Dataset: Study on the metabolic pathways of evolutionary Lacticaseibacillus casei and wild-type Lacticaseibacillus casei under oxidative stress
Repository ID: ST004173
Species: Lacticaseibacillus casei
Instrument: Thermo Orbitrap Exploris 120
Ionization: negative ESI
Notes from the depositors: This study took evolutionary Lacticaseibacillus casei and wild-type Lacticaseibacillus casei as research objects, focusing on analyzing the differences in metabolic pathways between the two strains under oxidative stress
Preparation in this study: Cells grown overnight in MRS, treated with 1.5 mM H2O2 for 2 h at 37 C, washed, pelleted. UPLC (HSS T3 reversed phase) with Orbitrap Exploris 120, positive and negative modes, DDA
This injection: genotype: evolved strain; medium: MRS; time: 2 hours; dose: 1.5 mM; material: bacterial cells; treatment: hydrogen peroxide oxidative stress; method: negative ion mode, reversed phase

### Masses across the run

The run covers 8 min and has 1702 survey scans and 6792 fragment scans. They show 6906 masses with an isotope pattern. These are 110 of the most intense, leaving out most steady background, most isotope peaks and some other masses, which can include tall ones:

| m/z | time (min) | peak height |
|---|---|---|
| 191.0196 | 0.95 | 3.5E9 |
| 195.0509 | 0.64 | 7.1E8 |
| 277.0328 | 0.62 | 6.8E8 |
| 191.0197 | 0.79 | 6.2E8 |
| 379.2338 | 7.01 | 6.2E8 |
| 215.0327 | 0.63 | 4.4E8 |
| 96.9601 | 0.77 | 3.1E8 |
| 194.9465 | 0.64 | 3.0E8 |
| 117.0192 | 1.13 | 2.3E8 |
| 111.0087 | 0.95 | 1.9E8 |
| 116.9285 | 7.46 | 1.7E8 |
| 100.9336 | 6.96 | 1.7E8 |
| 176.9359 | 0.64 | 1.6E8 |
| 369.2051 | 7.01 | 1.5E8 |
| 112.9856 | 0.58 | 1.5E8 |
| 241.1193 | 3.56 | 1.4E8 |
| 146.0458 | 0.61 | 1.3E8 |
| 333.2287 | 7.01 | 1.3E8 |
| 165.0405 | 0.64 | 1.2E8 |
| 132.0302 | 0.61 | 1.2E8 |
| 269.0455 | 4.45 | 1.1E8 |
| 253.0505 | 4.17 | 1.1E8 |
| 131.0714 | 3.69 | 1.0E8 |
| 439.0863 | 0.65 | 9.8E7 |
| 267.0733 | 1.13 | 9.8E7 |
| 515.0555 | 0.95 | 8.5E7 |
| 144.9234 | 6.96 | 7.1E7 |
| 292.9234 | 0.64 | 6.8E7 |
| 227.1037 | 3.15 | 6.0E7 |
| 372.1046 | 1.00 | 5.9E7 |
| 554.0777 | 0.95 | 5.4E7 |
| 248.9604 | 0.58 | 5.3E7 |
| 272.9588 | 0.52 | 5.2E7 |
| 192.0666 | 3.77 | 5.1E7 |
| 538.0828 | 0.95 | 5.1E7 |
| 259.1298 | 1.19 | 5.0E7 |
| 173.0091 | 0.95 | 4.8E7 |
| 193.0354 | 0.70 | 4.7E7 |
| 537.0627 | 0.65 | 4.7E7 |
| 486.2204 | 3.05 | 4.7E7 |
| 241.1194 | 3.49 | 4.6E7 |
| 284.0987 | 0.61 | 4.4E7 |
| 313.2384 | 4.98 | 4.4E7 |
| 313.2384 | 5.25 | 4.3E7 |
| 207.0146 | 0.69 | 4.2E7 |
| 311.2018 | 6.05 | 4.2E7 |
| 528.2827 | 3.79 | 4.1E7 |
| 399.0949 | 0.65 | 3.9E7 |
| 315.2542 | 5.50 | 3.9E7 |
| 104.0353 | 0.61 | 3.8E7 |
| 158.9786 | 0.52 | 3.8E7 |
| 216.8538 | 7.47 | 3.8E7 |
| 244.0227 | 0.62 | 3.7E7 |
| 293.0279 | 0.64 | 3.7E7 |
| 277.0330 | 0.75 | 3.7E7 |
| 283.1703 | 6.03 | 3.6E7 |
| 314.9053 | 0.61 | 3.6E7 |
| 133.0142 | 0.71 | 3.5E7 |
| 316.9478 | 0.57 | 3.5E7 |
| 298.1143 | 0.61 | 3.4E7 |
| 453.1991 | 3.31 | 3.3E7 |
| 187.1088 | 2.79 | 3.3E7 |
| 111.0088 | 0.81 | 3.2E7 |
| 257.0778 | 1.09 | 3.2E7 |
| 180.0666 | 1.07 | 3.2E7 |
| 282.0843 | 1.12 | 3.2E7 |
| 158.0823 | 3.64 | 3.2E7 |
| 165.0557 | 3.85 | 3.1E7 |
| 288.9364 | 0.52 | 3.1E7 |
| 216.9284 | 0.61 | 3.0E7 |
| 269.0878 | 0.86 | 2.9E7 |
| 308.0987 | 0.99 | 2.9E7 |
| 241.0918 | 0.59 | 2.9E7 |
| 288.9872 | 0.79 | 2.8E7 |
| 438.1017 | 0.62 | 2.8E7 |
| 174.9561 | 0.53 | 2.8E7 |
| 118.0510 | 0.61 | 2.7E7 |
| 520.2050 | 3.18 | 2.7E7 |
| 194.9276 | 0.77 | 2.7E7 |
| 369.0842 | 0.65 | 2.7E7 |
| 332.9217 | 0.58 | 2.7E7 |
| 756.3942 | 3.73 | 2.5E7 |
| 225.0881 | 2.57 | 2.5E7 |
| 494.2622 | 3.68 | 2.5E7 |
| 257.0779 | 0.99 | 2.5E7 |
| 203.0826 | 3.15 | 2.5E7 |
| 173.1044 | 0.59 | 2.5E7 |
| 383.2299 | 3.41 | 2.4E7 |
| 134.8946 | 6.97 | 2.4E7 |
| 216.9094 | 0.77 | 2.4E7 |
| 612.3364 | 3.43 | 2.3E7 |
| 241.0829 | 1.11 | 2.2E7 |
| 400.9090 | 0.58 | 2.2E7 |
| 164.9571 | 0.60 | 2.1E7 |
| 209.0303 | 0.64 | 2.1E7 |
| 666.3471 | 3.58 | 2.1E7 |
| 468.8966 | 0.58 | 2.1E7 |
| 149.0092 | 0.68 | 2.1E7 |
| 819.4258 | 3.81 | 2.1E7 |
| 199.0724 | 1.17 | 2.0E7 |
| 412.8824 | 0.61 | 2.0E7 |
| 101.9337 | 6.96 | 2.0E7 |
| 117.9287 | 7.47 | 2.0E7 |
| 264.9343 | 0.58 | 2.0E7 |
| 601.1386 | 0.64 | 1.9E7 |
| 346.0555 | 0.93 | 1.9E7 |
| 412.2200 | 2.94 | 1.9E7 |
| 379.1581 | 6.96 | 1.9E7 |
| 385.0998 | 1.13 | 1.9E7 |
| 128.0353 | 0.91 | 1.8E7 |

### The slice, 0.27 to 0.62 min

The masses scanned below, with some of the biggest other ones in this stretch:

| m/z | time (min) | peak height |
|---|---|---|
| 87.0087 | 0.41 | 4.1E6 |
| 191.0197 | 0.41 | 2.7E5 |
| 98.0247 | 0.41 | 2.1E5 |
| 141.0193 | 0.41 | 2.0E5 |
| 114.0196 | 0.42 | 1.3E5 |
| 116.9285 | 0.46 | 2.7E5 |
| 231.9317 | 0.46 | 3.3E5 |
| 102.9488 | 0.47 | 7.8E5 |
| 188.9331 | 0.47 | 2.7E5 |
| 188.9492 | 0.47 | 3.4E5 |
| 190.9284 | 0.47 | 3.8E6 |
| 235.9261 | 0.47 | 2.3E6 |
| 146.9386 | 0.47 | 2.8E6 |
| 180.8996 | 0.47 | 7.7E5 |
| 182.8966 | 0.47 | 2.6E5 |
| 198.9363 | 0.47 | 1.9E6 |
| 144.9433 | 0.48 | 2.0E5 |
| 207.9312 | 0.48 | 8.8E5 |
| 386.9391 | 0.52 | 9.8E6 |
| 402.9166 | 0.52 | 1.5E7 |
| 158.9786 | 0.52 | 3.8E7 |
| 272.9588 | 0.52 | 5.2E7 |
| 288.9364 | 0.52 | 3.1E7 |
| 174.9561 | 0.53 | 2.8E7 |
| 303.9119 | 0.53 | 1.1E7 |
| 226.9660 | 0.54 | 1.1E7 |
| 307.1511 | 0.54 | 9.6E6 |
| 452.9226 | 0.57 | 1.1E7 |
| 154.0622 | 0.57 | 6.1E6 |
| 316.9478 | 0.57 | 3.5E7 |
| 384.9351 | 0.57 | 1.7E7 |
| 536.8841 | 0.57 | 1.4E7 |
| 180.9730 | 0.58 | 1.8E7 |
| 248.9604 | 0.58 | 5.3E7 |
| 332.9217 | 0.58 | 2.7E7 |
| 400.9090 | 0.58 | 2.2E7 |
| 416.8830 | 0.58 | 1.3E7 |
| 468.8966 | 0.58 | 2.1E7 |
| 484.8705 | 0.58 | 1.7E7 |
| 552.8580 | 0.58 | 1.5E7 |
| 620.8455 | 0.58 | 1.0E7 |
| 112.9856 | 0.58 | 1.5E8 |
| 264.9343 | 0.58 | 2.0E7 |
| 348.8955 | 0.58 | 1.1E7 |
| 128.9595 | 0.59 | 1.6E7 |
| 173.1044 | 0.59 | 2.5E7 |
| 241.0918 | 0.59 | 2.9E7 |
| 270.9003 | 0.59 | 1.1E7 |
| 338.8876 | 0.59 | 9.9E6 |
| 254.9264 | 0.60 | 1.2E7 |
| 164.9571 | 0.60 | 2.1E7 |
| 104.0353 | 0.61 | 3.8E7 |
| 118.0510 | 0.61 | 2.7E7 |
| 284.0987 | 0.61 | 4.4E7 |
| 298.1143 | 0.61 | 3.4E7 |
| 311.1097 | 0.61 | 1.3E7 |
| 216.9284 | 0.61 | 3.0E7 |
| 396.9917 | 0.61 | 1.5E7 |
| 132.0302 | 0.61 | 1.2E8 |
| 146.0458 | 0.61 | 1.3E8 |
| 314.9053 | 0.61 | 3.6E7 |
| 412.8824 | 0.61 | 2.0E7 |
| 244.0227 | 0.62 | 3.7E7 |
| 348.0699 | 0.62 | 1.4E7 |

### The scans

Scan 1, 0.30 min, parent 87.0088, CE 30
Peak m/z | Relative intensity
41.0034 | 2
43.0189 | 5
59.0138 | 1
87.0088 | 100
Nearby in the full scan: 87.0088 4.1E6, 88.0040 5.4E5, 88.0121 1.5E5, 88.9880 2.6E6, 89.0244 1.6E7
Ion formula C3H3O3-; adduct and structure open. (p = 1.00).
Annotated peaks:
  87.0088: C3H3O3- precursor
  59.0138: C2H3O2- (loss of CO)
  43.0189: C2H3O- (loss of CO2)
  41.0034: C2HO- (loss of CH2O2)

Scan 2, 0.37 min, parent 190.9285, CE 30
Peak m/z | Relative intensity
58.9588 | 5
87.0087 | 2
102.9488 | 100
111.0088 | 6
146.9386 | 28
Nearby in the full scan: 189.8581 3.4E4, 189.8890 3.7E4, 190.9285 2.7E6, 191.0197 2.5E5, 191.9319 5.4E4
Reads as inorganic or metal-containing ion. (p = 0.80)

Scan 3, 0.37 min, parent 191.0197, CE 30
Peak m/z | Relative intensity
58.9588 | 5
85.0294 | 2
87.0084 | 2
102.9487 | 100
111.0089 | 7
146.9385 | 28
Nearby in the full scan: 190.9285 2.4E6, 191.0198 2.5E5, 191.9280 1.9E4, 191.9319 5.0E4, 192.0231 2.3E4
Ion formula C6H7O7-; adduct and structure open. Some main peaks are unassigned, so the spectrum may be mixed. The spectrum may be mixed.

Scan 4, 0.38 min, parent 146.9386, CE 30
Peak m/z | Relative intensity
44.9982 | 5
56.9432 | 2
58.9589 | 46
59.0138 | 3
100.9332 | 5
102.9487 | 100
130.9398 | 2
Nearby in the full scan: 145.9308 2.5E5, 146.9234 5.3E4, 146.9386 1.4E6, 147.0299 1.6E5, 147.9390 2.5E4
Likely iron adduct ion: FeC2H3O4-. (p = 0.97)

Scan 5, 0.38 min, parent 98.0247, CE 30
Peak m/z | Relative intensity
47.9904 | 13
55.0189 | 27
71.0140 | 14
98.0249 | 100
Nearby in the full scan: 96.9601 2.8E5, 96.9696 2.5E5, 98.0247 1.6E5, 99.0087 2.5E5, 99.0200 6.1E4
Likely formula C4H5NO2 ([M-H]-, ion C4H4NO2-). (p = 0.87).
Structure candidates for C4H5NO2 [M-H]-, most likely first:
  Succinimide, O=C1CCC(=O)N1: 0.38
  Hymexazol, Cc1cc(O)no1: 0.05
  2-oxocyclopropane-1-carboxamide, NC(=O)C1CC1=O: 0.03
  none of these: 0.54
Annotated peaks:
  98.0249: C4H4NO2- precursor
  71.0140: C3H3O2- (loss of HCN)
  55.0189: C3H3O- (loss of HNCO)

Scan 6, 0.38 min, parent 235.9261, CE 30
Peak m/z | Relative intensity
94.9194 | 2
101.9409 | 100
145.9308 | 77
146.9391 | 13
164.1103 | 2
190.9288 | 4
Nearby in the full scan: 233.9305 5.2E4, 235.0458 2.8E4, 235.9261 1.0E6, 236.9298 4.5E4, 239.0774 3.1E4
Reads as inorganic or metal-containing ion. (p = 0.80)

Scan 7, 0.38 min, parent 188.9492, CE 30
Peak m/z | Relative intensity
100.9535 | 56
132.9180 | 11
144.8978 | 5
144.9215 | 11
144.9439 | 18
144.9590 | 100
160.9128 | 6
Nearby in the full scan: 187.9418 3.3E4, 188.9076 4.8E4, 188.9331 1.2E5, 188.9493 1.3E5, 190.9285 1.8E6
Reads as inorganic or metal-containing ion. (p = 0.80) The spectrum may be mixed.

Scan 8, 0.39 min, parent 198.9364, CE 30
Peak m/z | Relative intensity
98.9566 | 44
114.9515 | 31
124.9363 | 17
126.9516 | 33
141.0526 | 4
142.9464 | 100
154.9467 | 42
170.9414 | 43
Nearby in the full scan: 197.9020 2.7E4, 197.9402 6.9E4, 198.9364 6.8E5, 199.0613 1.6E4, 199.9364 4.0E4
Reads as inorganic or metal-containing ion. (p = 0.80)

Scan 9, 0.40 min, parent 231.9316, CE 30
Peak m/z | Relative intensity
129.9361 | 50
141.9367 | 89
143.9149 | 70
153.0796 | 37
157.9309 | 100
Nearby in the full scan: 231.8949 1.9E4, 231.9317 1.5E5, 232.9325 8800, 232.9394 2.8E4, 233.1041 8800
Reads as inorganic or metal-containing ion. (p = 0.65)

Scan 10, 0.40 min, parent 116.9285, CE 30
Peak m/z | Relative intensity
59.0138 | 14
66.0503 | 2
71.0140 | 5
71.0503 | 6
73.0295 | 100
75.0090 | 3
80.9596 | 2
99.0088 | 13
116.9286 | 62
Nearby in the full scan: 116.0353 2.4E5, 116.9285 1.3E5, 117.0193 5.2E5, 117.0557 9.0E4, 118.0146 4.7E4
Formula: undetermined. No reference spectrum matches. The spectrum may be mixed.

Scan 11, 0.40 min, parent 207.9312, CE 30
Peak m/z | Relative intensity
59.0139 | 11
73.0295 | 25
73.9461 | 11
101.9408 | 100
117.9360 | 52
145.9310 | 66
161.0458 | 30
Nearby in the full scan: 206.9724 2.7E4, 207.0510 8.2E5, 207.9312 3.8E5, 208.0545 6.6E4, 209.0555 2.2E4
Reads as inorganic or metal-containing ion. (p = 0.80)

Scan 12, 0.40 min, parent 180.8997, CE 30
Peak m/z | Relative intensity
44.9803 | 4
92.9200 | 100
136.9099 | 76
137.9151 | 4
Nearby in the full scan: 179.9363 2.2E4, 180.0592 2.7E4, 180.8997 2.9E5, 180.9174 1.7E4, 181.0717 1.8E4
Reads as inorganic or metal-containing ion. (p = 0.65)

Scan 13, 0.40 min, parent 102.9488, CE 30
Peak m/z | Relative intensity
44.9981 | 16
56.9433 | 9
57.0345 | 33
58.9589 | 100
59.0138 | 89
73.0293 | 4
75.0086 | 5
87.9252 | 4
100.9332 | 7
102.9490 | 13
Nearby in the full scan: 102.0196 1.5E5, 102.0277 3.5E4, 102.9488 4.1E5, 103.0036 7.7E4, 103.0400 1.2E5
Precursor loses CO2 to 58.9589. Formula: undetermined. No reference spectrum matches.

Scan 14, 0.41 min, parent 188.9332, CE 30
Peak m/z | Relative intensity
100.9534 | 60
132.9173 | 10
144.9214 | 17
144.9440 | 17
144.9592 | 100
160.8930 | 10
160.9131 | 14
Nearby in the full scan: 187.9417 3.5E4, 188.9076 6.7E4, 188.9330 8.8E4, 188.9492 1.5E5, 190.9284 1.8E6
Reads as inorganic or metal-containing ion. (p = 0.80) The spectrum may be mixed.

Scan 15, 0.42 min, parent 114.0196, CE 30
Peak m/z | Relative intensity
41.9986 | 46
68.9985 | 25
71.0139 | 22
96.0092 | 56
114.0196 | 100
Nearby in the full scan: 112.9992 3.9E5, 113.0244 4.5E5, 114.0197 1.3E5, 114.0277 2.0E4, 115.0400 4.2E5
Ion formula C4H4NO3-; adduct and structure open. (p = 0.99).
Annotated peaks:
  114.0196: C4H4NO3- precursor
  96.0092: C4H2NO2- (loss of H2O)
  71.0139: C3H3O2- (loss of HNCO)
  68.9985: C3HO2- (loss of CH3NO)
  41.9986: CNO- (loss of C3H4O2)

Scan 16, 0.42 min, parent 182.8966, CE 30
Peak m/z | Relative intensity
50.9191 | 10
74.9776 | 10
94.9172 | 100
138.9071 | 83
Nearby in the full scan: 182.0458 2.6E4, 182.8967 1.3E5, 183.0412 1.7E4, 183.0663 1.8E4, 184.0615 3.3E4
Reads as inorganic or metal-containing ion. (p = 0.65)

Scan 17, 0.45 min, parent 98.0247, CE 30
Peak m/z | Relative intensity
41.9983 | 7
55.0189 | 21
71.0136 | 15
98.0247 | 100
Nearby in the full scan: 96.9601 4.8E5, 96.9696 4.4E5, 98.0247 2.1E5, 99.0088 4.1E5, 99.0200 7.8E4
Ion formula C4H4NO2-; adduct and structure open. (p = 1.00).
Annotated peaks:
  98.0247: C4H4NO2- precursor
  71.0136: C3H3O2- (loss of HCN)
  55.0189: C3H3O- (loss of HNCO)
  41.9983: CNO- (loss of C3H4O)

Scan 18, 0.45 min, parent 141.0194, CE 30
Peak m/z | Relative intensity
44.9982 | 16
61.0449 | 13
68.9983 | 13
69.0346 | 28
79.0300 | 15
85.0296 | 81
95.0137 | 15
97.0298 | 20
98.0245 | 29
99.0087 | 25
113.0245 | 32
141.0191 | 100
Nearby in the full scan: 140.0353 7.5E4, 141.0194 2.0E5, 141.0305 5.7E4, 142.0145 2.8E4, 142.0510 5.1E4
Ion formula C6H5O4-; adduct and structure open. (p = 1.00).
Annotated peaks:
  141.0191: C6H5O4- precursor
  113.0245: C5H5O3- (loss of CO)
  99.0087: C4H3O3- (loss of C2H2O)
  97.0298: C5H5O2- (loss of CO2)
  95.0137: C5H3O2- (loss of CH2O2)
  85.0296: C4H5O2- (loss of C2O2)
  69.0346: C4H5O- (loss of C2O3)
  68.9983: C3HO2- (loss of C3H4O2)
  44.9982: CHO2- (loss of C5H4O2)

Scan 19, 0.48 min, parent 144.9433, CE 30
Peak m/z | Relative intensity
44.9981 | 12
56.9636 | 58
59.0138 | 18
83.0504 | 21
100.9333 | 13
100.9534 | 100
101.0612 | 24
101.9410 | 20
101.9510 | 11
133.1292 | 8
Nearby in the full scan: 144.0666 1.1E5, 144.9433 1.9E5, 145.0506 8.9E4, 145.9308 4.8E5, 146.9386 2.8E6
Precursor loses CO2 to 100.9534. Formula: undetermined. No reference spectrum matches. The spectrum may be mixed.

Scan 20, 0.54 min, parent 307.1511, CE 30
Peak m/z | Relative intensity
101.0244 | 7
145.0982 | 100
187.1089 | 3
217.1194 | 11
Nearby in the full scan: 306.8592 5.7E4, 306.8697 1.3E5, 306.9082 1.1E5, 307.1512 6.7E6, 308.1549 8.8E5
Ion formula C12H23N2O7-; adduct and structure open. (p = 1.00). Class: Carboxylic acids and derivatives.
Annotated peaks:
  217.1194: C9H17N2O4- (loss of C3H6O3)
  145.0982: C6H13N2O2- (loss of C6H10O5)
  101.0244: C4H5O3-

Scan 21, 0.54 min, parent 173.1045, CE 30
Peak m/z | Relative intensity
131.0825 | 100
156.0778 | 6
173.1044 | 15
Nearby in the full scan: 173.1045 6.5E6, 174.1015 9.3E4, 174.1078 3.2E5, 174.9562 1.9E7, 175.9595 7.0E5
Arginine, NC(N)=NCCCC(N)C(=O)O; C6H14N4O2, [M-H]-. No standard was run. (p = 0.92). Class: Carboxylic acids and derivatives.
Structure candidates for C6H14N4O2 [M-H]-, most likely first:
  Arginine, NC(N)=NCCCC(N)C(=O)O: 0.92
  none of these: 0.08
Annotated peaks:
  173.1044: C6H13N4O2- precursor
  156.0778: C6H10N3O2- (loss of NH3)
  131.0825: C5H11N2O2- (loss of CH2N2)

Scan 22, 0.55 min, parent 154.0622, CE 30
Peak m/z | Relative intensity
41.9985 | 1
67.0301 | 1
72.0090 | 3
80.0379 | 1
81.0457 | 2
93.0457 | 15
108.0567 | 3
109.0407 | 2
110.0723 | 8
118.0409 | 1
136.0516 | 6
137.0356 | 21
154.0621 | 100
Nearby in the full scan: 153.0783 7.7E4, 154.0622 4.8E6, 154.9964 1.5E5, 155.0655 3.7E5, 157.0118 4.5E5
Level 2: histidine | C6H9N3O2 | [M-H]- | NC(Cc1cnc[nH]1)C(=O)O. Belongs to Organic acids and derivatives > Carboxylic acids and derivatives.
Annotated peaks:
  154.0621: C6H8N3O2- precursor
  137.0356: C6H5N2O2- (loss of NH3)
  136.0516: C6H6N3O- (loss of H2O)
  110.0723: C5H8N3- (loss of CO2)
  109.0407: C5H5N2O- (loss of CH3NO)
  108.0567: C5H6N3- (loss of CH2O2)
  93.0457: C5H5N2- (loss of CH3NO2)
  81.0457: C4H5N2- (*Cc1cnc[nH]1)
  72.0090: C2H2NO2- (loss of C4H6N2)
  67.0301: C3H3N2- (loss of C3H5NO2)
  41.9985: CNO- (loss of C5H8N2O)

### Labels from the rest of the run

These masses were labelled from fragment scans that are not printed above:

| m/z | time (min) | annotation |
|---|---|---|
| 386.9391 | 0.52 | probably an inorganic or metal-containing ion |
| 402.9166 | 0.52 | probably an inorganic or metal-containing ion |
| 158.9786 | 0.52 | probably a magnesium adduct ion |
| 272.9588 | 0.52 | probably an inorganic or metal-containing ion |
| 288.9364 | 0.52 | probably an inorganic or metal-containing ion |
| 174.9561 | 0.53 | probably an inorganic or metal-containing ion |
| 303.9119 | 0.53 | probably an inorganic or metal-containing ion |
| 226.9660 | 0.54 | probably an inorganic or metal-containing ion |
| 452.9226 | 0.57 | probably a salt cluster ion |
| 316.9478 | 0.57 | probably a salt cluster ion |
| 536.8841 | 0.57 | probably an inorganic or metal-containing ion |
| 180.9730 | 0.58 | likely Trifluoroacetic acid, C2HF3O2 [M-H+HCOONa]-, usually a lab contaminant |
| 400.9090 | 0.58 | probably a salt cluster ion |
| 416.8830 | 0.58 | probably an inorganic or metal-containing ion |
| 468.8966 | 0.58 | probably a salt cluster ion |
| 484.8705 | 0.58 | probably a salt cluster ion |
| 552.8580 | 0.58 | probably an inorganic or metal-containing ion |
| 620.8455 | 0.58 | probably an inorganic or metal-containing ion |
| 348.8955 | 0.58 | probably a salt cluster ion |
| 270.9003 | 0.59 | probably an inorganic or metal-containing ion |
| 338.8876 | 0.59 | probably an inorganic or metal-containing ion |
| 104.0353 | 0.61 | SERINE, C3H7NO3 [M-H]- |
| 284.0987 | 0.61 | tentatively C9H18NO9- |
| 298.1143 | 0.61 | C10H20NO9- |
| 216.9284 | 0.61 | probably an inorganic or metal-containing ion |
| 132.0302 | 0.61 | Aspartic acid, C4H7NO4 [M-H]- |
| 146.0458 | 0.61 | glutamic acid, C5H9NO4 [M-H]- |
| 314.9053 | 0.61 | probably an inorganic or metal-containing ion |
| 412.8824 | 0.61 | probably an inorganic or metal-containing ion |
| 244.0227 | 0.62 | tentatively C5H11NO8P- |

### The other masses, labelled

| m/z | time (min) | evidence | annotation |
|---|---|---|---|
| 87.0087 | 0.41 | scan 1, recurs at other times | C3H3O3- (perhaps background, or a peak's tail) |
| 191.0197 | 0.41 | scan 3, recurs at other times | probably C6H7O7- (the spectrum may be mixed) (perhaps background, or a peak's tail) |
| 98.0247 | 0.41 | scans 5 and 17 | probably C4H5NO2 [M-H]- |
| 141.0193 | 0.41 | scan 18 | C6H5O4- |
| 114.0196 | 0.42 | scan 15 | C4H4NO3- |
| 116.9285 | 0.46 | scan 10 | unknown |
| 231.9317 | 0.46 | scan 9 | probably an inorganic or metal-containing ion |
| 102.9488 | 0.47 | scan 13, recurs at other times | unknown (perhaps background, or a peak's tail) |
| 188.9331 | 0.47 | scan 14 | probably an inorganic or metal-containing ion |
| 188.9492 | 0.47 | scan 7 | probably an inorganic or metal-containing ion |
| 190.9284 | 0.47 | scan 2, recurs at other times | probably an inorganic or metal-containing ion (perhaps background, or a peak's tail) |
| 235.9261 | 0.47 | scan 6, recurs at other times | probably an inorganic or metal-containing ion (perhaps background, or a peak's tail) |
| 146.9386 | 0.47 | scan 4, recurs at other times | probably an iron adduct ion (perhaps background, or a peak's tail) |
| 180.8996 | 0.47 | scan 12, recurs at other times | probably an inorganic or metal-containing ion (perhaps background, or a peak's tail) |
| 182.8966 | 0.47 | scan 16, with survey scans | probably an isotope peak of 180.8996 |
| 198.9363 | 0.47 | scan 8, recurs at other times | probably an inorganic or metal-containing ion (perhaps background, or a peak's tail) |
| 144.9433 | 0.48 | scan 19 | unknown |
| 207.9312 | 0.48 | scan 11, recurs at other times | probably an inorganic or metal-containing ion (perhaps background, or a peak's tail) |
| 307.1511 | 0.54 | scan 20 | C12H23N2O7- |
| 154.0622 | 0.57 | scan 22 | putatively histidine, C6H9N3O2 [M-H]- |
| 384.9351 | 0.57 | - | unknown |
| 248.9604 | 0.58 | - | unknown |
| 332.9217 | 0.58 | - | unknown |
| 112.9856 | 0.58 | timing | probably [M-H]- of the molecule that gives 180.9730 (likely Trifluoroacetic acid), usually a lab contaminant |
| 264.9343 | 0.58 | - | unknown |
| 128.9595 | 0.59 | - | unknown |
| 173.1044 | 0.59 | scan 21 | Arginine, C6H14N4O2 [M-H]- |
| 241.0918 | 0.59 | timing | probably [M-H+HCOONa]- of the molecule that gives 173.1044 (Arginine) |
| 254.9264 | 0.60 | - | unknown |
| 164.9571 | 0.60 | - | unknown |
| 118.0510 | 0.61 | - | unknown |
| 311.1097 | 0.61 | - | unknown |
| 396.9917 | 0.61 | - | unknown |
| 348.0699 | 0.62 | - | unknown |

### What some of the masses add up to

- At 0.58 min, 2 masses probably come from one molecule, likely Trifluoroacetic acid (C2HF3O2), usually a lab contaminant: 180.9730 [M-H+HCOONa]- and 112.9856 [M-H]-.
- At 0.59 min, 2 masses probably come from one molecule, Arginine (C6H14N4O2): 173.1044 [M-H]- and 241.0918 [M-H+HCOONa]-.